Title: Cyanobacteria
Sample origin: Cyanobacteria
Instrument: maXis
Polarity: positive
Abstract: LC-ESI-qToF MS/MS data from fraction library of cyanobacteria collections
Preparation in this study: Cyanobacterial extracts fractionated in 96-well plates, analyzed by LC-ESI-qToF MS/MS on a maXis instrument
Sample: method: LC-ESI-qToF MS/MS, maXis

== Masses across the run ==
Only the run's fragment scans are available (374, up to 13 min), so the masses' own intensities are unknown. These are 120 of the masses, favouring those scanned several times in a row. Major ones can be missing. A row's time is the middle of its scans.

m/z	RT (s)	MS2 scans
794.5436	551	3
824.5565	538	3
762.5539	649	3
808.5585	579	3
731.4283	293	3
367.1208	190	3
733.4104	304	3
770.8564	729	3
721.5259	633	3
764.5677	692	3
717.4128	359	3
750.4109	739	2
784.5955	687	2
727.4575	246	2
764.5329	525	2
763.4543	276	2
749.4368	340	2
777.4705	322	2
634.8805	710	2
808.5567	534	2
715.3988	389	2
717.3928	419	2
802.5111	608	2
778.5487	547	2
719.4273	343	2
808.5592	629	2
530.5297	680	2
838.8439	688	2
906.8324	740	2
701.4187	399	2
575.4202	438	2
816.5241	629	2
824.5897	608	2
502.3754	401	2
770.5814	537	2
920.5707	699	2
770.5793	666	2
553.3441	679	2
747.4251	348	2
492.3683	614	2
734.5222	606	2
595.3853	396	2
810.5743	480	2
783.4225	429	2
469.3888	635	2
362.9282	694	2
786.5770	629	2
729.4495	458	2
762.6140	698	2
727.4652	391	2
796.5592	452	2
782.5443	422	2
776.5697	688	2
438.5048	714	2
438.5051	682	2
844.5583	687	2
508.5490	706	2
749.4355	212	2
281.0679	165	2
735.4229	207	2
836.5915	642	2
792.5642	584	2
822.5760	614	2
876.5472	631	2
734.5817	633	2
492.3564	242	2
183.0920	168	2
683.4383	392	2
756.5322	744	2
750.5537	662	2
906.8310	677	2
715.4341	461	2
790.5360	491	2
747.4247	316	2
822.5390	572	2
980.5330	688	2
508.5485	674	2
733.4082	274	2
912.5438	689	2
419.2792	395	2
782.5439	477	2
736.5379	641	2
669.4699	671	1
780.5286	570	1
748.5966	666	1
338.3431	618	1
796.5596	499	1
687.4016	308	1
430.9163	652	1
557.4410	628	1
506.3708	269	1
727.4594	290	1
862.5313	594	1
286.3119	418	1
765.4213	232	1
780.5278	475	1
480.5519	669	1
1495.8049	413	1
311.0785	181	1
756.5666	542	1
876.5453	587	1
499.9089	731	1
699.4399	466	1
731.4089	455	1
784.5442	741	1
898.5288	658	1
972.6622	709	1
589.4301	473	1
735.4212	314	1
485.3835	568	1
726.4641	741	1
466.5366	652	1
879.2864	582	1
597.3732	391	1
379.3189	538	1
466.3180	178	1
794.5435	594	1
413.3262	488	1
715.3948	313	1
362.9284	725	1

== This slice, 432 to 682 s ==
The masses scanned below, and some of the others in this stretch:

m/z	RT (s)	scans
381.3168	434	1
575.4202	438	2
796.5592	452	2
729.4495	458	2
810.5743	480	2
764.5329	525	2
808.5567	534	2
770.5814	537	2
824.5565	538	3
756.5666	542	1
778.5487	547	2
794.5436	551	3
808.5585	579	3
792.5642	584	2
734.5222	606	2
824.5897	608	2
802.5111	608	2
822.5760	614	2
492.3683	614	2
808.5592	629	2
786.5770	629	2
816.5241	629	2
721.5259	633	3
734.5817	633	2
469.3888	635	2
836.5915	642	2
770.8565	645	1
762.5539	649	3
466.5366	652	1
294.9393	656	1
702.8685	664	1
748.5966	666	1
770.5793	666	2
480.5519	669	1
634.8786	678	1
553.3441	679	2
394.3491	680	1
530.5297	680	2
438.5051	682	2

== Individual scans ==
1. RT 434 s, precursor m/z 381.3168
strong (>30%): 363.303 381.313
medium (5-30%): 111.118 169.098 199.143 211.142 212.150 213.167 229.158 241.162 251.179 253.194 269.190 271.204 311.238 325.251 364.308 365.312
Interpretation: Best ion formula, uncertain: C27H41O+.

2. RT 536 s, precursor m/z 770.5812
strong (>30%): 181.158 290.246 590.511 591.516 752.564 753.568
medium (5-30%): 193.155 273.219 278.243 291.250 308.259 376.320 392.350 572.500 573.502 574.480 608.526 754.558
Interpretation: Tentatively the lipid HexCer 37:3;O4 (C43H79NO10, [M+H]+). Estimated probability 0.58.
Assigned peaks: 181.158: C12H21O+ | 273.219: C19H29O+ | 290.246: C19H32NO+ | 308.259: C19H34NO2+ | 376.320: C24H42NO2+ | 392.350: C25H46NO2+ | 572.500: C37H66NO3+ | 574.480: C36H64NO4+ | 590.511: C37H68NO4+ | 608.526: C37H70NO5+ | 752.564: C43H78NO9+

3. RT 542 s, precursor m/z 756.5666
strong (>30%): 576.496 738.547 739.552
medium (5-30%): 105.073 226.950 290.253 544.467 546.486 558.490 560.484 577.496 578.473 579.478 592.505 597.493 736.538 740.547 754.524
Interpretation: Tentatively the lipid HexCer 36:3;O4 (C42H77NO10, [M+H]+). Estimated probability 0.58.
Assigned peaks: 544.467: C35H62NO3+ | 546.486: C35H64NO3+ | 558.490: C36H64NO3+ | 576.496: C36H66NO4+ | 577.496: C40H65O2+ | 578.473: C35H64NO5+ | 592.505: C40H66NO2+ | 597.493: C39H65O4+ | 738.547: C42H76NO9+

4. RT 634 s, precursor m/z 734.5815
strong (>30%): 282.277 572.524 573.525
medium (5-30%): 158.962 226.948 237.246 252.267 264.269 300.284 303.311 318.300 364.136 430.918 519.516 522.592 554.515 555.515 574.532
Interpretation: C40H80NO10+; most likely C40H79NO10 as [M+H]+. No structure assigned. Estimated probability 0.84.
Assigned peaks: 252.267: C17H34N+ | 264.269: C18H34N+ | 282.277: C18H36NO+ | 318.300: C18H40NO3+ | 519.516: C35H67O2+ | 522.592: C36H76N+ | 554.515: C34H68NO4+ | 555.515: C38H67O2+ | 572.524: C34H70NO5+ | 573.525: C38H69O3+

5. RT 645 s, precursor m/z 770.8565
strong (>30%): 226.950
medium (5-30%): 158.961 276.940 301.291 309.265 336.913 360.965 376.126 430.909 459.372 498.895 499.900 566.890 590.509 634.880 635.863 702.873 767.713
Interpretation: Reads as salt cluster ion. A better scan would help confirm this. Estimated probability 0.88.

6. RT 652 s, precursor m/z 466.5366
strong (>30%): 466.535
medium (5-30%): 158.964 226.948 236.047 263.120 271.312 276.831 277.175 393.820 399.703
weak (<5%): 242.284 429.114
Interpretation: Best ion formula, uncertain: C32H68N+. May be an in-source fragment.

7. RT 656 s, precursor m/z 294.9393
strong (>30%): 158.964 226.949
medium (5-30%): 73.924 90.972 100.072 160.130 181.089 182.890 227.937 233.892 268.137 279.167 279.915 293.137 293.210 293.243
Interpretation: Reads as salt cluster ion. Estimated probability 0.80.

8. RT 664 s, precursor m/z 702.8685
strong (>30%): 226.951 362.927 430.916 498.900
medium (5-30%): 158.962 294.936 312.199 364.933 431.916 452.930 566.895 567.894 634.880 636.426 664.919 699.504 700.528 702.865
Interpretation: Reads as salt cluster ion. A better scan would help confirm this. Estimated probability 0.85.

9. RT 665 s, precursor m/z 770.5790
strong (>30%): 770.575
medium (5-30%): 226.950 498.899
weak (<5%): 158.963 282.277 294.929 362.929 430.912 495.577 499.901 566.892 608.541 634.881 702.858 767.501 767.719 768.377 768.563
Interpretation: Best ion formula, uncertain: C41H81NNaO10+. Another ion of the same compound would help confirm this.

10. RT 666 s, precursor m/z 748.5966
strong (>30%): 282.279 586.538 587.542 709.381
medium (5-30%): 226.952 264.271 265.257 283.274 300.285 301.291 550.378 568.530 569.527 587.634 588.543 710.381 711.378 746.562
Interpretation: Likely the lipid HexCer 35:0;O4 (C41H81NO10, [M+H]+). Estimated probability 0.78.
Assigned peaks: 264.271: C18H34N+ | 282.279: C18H36NO+ | 568.530: C35H70NO4+ | 569.527: C39H69O2+ | 586.538: C35H72NO5+

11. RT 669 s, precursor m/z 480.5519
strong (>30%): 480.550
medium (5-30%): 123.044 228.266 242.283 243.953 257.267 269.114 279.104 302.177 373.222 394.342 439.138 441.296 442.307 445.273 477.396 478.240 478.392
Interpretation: Best ion formula, uncertain: C33H70N+. A better scan would help confirm this.

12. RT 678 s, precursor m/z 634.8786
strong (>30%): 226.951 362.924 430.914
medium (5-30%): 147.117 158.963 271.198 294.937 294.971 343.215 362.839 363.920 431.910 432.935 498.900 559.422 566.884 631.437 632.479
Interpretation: Reads as salt cluster ion. Estimated probability 0.80.

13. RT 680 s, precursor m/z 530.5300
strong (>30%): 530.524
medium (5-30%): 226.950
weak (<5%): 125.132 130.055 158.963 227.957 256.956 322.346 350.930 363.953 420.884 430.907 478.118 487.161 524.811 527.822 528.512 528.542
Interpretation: Best ion formula, uncertain: C34H69NNaO+. Another ion of the same compound would help confirm this.

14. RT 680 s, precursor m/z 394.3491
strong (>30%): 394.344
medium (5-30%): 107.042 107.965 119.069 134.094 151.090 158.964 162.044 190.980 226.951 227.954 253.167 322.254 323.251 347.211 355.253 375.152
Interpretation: Best ion formula, uncertain: C28H44N+. A better scan would help confirm this.

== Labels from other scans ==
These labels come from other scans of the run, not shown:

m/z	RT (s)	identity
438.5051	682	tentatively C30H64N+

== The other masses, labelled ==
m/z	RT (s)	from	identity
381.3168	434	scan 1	tentatively C27H41O+
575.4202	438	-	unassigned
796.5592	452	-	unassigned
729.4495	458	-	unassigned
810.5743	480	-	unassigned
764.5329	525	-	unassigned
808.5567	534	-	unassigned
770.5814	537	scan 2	tentatively HexCer 37:3;O4, C43H79NO10 [M+H]+
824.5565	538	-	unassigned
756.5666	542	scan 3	tentatively HexCer 36:3;O4, C42H77NO10 [M+H]+
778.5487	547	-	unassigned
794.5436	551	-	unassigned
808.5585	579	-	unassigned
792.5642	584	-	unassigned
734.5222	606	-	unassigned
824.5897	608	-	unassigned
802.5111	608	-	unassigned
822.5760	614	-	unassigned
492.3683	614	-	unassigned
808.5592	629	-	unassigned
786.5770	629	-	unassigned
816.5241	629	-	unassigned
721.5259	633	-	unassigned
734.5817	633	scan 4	probably C40H79NO10 [M+H]+
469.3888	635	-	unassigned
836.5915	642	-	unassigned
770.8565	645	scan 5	probably a salt cluster ion
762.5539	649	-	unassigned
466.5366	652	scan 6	tentatively C32H68N+
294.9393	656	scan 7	probably a salt cluster ion
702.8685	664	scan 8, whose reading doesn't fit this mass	unassigned
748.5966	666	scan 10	likely HexCer 35:0;O4, C41H81NO10 [M+H]+
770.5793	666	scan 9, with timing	probably [M+Na]+ of the molecule that gives 748.5966 (likely HexCer 35:0;O4)
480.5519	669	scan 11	tentatively C33H70N+
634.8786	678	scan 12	probably a salt cluster ion
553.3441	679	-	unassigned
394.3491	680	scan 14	tentatively C28H44N+
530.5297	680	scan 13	tentatively C34H69NNaO+

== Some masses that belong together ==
- At 666 s, 2 masses probably come from one molecule, likely HexCer 35:0;O4 (C41H81NO10): 748.5966 [M+H]+ and 770.5793 [M+Na]+.